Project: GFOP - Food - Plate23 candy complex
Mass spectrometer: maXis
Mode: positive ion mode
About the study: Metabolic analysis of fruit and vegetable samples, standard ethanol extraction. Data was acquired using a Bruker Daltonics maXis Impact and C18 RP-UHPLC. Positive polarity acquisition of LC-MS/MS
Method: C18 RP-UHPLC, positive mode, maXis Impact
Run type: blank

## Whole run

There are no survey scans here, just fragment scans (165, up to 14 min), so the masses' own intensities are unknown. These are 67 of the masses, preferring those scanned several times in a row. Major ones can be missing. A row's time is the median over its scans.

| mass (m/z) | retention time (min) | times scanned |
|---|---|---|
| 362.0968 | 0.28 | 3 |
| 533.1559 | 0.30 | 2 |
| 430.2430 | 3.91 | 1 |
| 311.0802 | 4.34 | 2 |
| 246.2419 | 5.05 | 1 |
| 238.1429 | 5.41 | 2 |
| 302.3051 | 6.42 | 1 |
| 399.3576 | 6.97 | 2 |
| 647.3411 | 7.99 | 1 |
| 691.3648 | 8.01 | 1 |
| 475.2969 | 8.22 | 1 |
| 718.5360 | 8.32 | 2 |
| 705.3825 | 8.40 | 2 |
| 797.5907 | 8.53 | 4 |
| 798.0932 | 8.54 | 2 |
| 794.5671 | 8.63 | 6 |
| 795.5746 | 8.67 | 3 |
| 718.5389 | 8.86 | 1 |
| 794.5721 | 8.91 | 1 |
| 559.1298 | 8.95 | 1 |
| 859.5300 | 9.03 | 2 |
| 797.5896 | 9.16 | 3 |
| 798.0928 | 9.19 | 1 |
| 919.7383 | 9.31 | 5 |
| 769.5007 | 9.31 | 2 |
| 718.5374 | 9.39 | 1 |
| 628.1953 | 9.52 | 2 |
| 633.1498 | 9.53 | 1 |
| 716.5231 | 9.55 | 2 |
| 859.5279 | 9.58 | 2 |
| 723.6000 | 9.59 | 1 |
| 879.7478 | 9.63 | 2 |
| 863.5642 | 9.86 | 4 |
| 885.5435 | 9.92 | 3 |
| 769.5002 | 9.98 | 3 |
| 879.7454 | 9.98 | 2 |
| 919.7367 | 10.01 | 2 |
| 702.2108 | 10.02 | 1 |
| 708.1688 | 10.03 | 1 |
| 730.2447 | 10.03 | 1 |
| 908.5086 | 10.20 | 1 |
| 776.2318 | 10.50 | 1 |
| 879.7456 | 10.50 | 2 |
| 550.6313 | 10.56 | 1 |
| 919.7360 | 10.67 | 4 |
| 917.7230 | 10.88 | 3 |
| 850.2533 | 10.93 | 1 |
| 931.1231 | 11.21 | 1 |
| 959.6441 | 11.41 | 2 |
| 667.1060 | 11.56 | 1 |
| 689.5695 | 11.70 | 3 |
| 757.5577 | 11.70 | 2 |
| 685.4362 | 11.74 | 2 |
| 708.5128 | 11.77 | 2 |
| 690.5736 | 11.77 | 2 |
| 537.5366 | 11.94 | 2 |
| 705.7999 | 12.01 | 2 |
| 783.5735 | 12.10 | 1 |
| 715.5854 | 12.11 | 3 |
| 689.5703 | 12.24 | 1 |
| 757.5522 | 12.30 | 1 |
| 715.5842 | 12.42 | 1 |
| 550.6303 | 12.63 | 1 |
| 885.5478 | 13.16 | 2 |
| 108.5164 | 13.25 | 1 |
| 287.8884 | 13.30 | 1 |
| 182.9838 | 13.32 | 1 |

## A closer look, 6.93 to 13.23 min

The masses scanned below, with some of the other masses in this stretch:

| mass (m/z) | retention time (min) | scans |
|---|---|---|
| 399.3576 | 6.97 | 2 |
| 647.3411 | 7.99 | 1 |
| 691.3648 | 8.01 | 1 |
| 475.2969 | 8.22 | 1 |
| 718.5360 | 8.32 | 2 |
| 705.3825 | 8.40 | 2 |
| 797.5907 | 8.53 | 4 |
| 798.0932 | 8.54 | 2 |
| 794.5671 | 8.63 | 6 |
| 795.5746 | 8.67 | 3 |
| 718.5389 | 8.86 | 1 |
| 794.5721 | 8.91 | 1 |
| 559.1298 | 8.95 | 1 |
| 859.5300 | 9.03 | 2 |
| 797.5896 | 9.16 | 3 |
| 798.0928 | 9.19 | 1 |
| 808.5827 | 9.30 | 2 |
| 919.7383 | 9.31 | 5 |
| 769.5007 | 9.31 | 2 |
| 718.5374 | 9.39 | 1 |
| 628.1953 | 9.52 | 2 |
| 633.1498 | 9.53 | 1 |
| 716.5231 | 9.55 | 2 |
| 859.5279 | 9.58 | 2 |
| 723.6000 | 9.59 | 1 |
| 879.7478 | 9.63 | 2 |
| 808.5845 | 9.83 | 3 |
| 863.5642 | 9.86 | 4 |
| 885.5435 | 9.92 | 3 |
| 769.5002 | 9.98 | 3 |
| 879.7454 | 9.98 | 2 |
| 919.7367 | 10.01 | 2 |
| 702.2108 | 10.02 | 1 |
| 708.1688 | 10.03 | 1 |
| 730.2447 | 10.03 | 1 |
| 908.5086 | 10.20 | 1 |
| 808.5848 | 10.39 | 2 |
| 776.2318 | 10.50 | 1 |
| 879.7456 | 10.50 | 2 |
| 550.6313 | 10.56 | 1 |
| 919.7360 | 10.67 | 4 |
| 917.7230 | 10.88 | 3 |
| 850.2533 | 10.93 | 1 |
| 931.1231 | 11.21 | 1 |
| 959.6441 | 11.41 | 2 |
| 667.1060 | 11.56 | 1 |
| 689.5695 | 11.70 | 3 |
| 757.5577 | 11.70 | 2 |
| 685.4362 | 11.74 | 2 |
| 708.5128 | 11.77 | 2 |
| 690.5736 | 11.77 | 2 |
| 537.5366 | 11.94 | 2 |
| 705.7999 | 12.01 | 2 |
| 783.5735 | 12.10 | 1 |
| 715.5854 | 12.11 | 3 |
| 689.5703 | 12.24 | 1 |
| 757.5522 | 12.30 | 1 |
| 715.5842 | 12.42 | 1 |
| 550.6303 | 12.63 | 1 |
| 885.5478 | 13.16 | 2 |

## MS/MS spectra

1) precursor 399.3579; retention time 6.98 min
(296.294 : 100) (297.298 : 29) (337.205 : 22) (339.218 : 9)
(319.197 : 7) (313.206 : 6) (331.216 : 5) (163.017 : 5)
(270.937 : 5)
Likely pendecamaine, CCCCCCCCCCCCCCCC(=O)NCCC[N+](C)(C)CC(=O)[O-] or a close isomer (C23H46N2O3, [M+H]+). (p = 0.76). Likely class: Carboxylic acids and derivatives. A better scan would help confirm this.
Peaks: 296.294 C19H38NO+

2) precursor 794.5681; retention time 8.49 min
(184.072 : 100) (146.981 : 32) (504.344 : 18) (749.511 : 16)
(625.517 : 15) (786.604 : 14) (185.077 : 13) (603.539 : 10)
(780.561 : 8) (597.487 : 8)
C45H81NO8P+; most likely C45H80NO8P as [M+H]+. No structure assigned. (p = 0.82). Likely class: Glycerophospholipids. A better scan would help confirm this.
Peaks: 504.344 C26H51NO6P+; 749.511 C43H74O8P+ (loss of C2H7N)

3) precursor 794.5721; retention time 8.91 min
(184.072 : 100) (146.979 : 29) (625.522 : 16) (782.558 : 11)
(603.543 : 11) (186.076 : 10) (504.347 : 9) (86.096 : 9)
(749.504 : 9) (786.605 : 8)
C45H81NO8P+; most likely C45H80NO8P as [M+H]+. No structure assigned. (p = 0.91). Likely class: Glycerophospholipids.
Peaks: 86.096 C5H12N+; 603.543 C36H76O4P+

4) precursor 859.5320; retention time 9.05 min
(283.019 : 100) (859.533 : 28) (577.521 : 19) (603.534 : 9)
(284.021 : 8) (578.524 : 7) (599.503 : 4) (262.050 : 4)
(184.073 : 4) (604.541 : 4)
C43H81NaO13P+; most likely C43H81O13P as [M+Na]+. No structure assigned. (p = 0.97). Likely class: Glycerophospholipids.
Peaks: 599.503 C39H67O4+; 603.534 C39H71O4+; 859.533 precursor

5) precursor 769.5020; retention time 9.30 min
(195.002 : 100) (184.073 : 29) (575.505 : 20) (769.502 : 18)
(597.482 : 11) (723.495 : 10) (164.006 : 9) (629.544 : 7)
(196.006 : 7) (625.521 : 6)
C40H75NaO10P+; most likely C40H75O10P as [M+Na]+. No structure assigned. (p = 0.85). Likely class: Glycerophospholipids.
Peaks: 195.002 C3H9NaO6P+; 629.544 C39H74NaO4+; 769.502 precursor

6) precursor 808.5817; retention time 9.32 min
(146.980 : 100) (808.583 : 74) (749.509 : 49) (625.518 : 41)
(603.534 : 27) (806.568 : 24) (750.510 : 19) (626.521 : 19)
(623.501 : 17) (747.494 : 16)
The ion is C44H84NNaO8P+. (p = 0.95). Likely class: Glycerophospholipids.
Peaks: 146.980 C2H5NaO4P+; 603.534 C39H71O4+; 749.509 C41H75NaO8P+ (loss of C3H9N); 808.583 precursor

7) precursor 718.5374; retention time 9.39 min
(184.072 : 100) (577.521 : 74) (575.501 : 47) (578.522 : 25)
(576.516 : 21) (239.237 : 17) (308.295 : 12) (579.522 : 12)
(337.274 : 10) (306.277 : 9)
The ion is C39H77NO8P+. (p = 1.00). Likely class: Glycerophospholipids.
Peaks: 239.237 C16H31O+; 306.277 C20H36NO+; 308.295 C20H38NO+; 337.274 C21H37O3+; 575.501 C37H67O4+

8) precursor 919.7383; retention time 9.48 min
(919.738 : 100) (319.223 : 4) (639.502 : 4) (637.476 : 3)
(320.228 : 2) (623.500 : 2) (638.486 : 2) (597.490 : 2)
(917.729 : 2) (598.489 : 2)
Tentative composition C57H100NaO7+.
Peaks: 319.223 C18H32NaO3+; 598.489 C37H67NaO4+•; 637.476 C39H66NaO5+; 919.738 precursor

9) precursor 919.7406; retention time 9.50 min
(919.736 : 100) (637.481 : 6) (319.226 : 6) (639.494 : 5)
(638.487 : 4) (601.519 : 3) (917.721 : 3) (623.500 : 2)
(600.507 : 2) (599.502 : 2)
Tentative composition C57H100NaO7+.
Peaks: 319.226 C20H31O3+; 601.519 C39H69O4+; 919.736 precursor

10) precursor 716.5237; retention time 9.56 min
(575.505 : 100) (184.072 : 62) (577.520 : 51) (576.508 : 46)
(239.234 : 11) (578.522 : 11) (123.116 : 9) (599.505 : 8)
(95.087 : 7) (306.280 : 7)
The ion is C39H75NO8P+. (p = 1.00). Likely class: Glycerophospholipids.
Peaks: 123.116 C9H15+; 577.520 C37H69O4+

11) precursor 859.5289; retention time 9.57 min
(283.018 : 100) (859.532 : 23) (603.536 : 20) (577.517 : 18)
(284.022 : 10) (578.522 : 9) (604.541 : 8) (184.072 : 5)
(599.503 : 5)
C43H81NaO13P+; most likely C43H81O13P as [M+Na]+. No structure assigned. (p = 0.97). Likely class: Glycerophospholipids.
Peaks: 283.018 C6H13NaO9P+; 599.503 C39H67O4+; 603.536 C39H71O4+; 859.532 precursor

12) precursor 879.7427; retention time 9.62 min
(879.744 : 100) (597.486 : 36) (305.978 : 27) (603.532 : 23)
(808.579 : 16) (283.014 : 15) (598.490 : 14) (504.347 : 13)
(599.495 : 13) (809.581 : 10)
C57H99O6+; most likely C57H98O6 as [M+H]+. No structure assigned.

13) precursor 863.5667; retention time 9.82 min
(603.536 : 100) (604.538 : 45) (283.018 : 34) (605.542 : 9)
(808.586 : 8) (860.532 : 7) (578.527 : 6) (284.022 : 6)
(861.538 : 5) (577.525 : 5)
C45H84O13P+; most likely C45H83O13P as [M+H]+. No structure assigned. (p = 0.81).
Peaks: 603.536 C39H71O4+

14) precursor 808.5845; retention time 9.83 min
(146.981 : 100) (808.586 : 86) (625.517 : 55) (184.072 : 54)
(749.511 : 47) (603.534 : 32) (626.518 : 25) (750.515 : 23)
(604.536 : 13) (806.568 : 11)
Level 3: C44H84NO8P | [M+Na]+ | PC 36:2 or isomer. Sum composition; the individual chains are not resolved. Class: phosphatidylcholine.
Peaks: 146.981 C2H5NaO4P+; 603.534 C39H71O4+; 808.586 precursor

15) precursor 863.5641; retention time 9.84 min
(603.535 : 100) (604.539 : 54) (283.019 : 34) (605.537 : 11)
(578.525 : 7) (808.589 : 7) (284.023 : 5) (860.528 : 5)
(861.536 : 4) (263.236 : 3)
C45H84O13P+; most likely C45H83O13P as [M+H]+. No structure assigned. (p = 0.80).
Peaks: 603.535 C39H71O4+; 604.539 C39H72O4+•

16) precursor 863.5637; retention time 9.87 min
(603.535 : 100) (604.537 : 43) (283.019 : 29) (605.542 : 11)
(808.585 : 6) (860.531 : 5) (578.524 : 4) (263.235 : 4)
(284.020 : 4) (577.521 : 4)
C45H84O13P+; most likely C45H83O13P as [M+H]+. No structure assigned. (p = 0.81).
Peaks: 283.019 C8H12O9P+; 603.535 C39H71O4+

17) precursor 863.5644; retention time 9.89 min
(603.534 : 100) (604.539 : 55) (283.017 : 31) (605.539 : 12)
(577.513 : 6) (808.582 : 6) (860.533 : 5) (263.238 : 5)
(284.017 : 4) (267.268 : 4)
C45H84O13P+; most likely C45H83O13P as [M+H]+. No structure assigned. (p = 0.81).
Peaks: 603.534 C39H71O4+; 604.539 C39H72O4+•

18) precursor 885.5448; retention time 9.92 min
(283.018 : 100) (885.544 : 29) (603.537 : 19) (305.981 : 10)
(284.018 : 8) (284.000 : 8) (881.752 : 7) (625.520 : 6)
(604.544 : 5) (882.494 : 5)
Comes out with scan 13, and together they fit one molecule, C45H83O13P, as [M+H]+ there and [M+Na]+ here. So this ion is probably C45H83NaO13P+.
Peaks: 283.018 C6H13NaO9P+; 625.520 C41H69O4+; 885.544 precursor

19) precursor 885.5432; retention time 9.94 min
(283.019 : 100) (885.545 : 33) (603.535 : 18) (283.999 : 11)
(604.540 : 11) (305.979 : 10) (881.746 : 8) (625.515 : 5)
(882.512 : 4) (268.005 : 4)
Elutes with scan 13, and together they fit one molecule, C45H83O13P, as [M+H]+ there and [M+Na]+ here. The ion is then C45H83NaO13P+.
Peaks: 283.019 C6H13NaO9P+; 603.535 C39H71O4+; 885.545 precursor

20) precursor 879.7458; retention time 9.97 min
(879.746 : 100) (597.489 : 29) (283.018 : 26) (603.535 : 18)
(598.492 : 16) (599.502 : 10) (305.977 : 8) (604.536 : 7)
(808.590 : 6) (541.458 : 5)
Tentative composition C57H99O6+.
Peaks: 541.458 C36H61O3+; 597.489 C39H65O4+; 598.492 C39H66O4+•; 599.502 C39H67O4+; 603.535 C39H71O4+; 879.746 precursor

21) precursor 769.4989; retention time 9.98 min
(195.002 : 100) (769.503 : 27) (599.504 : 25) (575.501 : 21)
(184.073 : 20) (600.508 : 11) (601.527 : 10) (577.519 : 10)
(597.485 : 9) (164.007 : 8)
C40H75NaO10P+; most likely C40H75O10P as [M+Na]+. No structure assigned. (p = 0.82). Likely class: Glycerophospholipids.
Peaks: 195.002 C3H9NaO6P+; 577.519 C37H69O4+; 599.504 C39H67O4+; 601.527 C36H74O4P+; 769.503 precursor

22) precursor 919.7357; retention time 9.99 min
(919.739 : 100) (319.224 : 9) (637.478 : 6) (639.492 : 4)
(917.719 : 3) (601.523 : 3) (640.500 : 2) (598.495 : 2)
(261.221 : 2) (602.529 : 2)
C57H100NaO7+; most likely C57H100O7 as [M+Na]+. No structure assigned. (p = 0.87). Likely class: Glycerolipids.
Peaks: 261.221 C18H29O+; 919.739 precursor

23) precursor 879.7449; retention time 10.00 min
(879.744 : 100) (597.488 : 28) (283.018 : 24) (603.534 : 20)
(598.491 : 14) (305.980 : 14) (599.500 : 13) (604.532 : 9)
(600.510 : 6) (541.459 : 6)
Comes out with scan 22, and the two masses fit one molecule, C57H100O7, as [M+Na]+ there and [M+H-H2O]+ here. The ion is then C57H99O6+.
Peaks: 541.459 C36H61O3+; 597.488 C39H65O4+; 598.491 C39H66O4+•; 599.500 C39H67O4+; 600.510 C39H68O4+•; 603.534 C39H71O4+; 879.744 precursor

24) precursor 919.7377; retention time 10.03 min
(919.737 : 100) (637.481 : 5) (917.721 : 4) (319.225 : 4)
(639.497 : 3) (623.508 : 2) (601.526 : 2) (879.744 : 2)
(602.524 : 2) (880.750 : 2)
C57H100NaO7+; most likely C57H100O7 as [M+Na]+. No structure assigned. (p = 0.88). Likely class: Glycerolipids.
Peaks: 319.225 C20H31O3+; 601.526 C41H70NaO+; 879.744 C57H99O6+ (loss of HNaO); 919.737 precursor

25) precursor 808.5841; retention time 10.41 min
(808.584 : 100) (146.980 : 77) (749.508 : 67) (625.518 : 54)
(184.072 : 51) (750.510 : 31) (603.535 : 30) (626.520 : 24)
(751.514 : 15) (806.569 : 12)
The ion is C44H84NNaO8P+. (p = 0.92). Likely class: Glycerophospholipids. A better scan would help confirm this.
Peaks: 749.508 C41H75NaO8P+ (loss of C3H9N); 808.584 precursor

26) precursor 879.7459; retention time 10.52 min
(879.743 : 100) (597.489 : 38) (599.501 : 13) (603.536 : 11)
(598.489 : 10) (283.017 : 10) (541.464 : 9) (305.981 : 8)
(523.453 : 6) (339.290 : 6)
C57H99O6+; most likely C57H98O6 as [M+H]+. No structure assigned. (p = 0.98). Likely class: Glycerolipids.
Peaks: 339.290 C21H39O3+; 597.489 C39H65O4+; 599.501 C39H67O4+; 603.536 C39H71O4+; 879.743 precursor

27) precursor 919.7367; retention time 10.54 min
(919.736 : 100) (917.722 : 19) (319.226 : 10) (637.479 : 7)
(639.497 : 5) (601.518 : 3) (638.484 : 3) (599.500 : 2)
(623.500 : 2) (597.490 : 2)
Tentative composition C57H100NaO7+. (p = 0.90). Likely class: Glycerolipids.
Peaks: 319.226 C20H31O3+; 919.736 precursor

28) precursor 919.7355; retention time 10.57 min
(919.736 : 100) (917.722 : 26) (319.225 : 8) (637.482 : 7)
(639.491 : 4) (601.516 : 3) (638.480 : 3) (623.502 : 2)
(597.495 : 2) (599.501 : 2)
Tentative composition C57H100NaO7+.

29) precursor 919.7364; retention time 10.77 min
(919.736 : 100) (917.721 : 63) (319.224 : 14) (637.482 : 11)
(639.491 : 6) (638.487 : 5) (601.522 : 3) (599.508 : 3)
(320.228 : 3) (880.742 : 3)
Tentative composition C57H100NaO7+.

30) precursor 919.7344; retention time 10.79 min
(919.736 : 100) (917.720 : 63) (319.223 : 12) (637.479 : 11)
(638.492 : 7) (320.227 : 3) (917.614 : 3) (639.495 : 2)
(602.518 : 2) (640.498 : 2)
Tentative composition C57H100NaO7+.

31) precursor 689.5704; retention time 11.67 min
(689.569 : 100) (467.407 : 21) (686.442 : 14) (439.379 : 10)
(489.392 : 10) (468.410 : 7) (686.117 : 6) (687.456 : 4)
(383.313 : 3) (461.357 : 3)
C41H78NaO6+; most likely C41H78O6 as [M+Na]+. No structure assigned.

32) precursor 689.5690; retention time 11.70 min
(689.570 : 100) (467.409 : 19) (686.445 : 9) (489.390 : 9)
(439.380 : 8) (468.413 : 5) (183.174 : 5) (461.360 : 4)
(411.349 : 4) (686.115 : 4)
C41H78NaO6+; most likely C41H78O6 as [M+Na]+. No structure assigned.

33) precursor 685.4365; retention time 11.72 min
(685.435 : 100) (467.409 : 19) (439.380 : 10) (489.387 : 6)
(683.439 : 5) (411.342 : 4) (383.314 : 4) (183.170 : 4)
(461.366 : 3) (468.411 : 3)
Tentative composition C42H63NaO4P+. This ion alone may not settle the call.

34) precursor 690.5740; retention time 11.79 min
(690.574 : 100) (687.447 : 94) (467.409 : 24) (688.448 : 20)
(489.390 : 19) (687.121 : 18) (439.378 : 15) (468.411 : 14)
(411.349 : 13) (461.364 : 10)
The ion is C41H78NaO6+. What was isolated is the M+1 isotope of that ion.

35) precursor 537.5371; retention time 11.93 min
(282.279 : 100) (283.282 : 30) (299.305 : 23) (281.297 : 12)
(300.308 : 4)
Tentatively N-[2-(hexadecanoylamino)ethyl]hexadecanamide, CCCCCCCCCCCCCCCC(=O)NCCNC(=O)CCCCCCCCCCCCCCC or a related isomer (C34H68N2O2, [M+H]+). (p = 0.68). Likely class: Fatty Acyls.
Peaks: 282.279 C18H36NO+; 299.305 C18H39N2O+

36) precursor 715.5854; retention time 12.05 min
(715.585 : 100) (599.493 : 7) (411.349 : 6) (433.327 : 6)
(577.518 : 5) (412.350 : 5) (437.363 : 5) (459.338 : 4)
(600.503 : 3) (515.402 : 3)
The ion is C43H80NaO6+. A better scan would help confirm this.

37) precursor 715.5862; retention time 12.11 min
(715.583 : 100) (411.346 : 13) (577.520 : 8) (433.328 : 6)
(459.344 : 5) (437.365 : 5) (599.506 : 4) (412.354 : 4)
Tentative composition C43H80NaO6+. (p = 0.61).
Peaks: 411.346 C25H47O4+; 459.344 C27H48NaO4+; 577.520 C37H69O4+; 715.583 precursor

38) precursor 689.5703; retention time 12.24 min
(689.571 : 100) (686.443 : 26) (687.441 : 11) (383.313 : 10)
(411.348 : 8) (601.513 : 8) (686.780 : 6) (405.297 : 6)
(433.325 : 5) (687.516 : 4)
Tentative composition C41H78NaO6+.

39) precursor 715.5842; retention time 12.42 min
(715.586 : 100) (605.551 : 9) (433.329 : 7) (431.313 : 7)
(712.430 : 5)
C43H80NaO6+; most likely C43H80O6 as [M+Na]+. No structure assigned. (p = 0.90). Likely class: Glycerolipids. A better scan would help confirm this.
Peaks: 431.313 C25H44NaO4+; 605.551 C39H73O4+; 715.586 precursor

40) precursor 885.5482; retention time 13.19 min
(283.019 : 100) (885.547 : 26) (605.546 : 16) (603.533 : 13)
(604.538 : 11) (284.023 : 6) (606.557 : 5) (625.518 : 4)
C45H83NaO13P+; most likely C45H83O13P as [M+Na]+. No structure assigned. (p = 0.96) Likely class: Glycerophospholipids.

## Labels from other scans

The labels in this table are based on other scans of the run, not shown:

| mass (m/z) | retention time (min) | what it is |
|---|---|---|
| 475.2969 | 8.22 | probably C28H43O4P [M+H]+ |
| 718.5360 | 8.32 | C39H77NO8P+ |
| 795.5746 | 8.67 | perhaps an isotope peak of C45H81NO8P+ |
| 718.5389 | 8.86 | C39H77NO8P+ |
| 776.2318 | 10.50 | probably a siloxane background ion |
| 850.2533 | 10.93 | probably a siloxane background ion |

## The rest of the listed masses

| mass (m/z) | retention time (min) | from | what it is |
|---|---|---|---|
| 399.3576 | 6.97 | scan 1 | likely pendecamaine or an isomer, C23H46N2O3 [M+H]+, usually a lab contaminant |
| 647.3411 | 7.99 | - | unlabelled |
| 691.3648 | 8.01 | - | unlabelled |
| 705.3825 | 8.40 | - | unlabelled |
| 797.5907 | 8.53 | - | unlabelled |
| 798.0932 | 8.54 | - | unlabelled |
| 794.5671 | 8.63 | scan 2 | probably C45H80NO8P [M+H]+ |
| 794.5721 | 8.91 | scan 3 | probably C45H80NO8P [M+H]+ |
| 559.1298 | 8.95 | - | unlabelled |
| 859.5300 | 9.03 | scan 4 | probably C43H81O13P [M+Na]+ |
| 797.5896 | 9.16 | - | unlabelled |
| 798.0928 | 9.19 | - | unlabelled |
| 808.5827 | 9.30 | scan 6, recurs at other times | C44H84NNaO8P+ (perhaps background, or a peak's tail) |
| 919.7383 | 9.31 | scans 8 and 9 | tentatively C57H100NaO7+ |
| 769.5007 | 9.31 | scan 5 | probably C40H75O10P [M+Na]+ |
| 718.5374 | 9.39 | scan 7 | C39H77NO8P+ |
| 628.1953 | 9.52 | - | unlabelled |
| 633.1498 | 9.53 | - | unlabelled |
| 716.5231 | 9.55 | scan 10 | C39H75NO8P+ |
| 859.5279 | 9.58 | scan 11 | probably C43H81O13P [M+Na]+ |
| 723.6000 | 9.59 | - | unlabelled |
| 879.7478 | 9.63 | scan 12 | probably C57H98O6 [M+H]+ |
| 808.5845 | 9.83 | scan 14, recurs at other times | tentatively PC 36:2 or an isomer, C44H84NO8P [M+Na]+ (perhaps background, or a peak's tail) |
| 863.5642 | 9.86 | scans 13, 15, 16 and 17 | probably C45H83O13P [M+H]+ |
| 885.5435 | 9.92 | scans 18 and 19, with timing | probably [M+Na]+ of the molecule that gives 863.5642 (C45H83O13P) |
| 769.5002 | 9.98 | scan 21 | probably C40H75O10P [M+Na]+ |
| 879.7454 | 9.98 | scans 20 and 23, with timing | probably [M+H-H2O]+ of the molecule that gives 919.7367 (C57H100O7) |
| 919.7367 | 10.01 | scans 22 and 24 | probably C57H100O7 [M+Na]+ |
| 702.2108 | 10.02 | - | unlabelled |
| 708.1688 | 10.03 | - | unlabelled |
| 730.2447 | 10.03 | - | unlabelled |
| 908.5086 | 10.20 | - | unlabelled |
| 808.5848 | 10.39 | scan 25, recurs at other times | probably C44H84NNaO8P+ (perhaps background, or a peak's tail) |
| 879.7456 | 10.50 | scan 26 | probably C57H98O6 [M+H]+ |
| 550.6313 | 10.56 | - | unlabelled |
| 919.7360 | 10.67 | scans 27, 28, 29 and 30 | tentatively C57H100NaO7+ |
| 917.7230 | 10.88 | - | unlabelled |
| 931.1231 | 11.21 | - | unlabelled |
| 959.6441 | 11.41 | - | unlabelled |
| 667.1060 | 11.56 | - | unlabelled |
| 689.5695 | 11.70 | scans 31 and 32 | probably C41H78O6 [M+Na]+ |
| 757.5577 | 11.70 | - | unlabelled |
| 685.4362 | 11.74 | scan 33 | tentatively C42H63NaO4P+ |
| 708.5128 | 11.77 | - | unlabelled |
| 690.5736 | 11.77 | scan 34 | perhaps an isotope peak of C41H78NaO6+ |
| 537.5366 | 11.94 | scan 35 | tentatively N-[2-(hexadecanoylamino)ethyl]hexadecanamide or an isomer, C34H68N2O2 [M+H]+, usually a lab contaminant |
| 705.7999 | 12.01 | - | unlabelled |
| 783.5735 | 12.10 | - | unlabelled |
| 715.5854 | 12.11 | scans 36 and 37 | probably C43H80NaO6+ |
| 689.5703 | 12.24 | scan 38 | tentatively C41H78NaO6+ |
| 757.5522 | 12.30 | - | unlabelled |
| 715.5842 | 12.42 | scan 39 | probably C43H80O6 [M+Na]+ |
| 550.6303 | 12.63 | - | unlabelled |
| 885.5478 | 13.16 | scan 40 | probably C45H83O13P [M+Na]+ |

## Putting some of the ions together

- At 9.86 min, 2 masses probably come from one molecule, C45H83O13P: 863.5642 [M+H]+ and 885.5435 [M+Na]+.
- At 10.01 min, 2 masses probably come from one molecule, C57H100O7: 919.7367 [M+Na]+ and 879.7454 [M+H-H2O]+.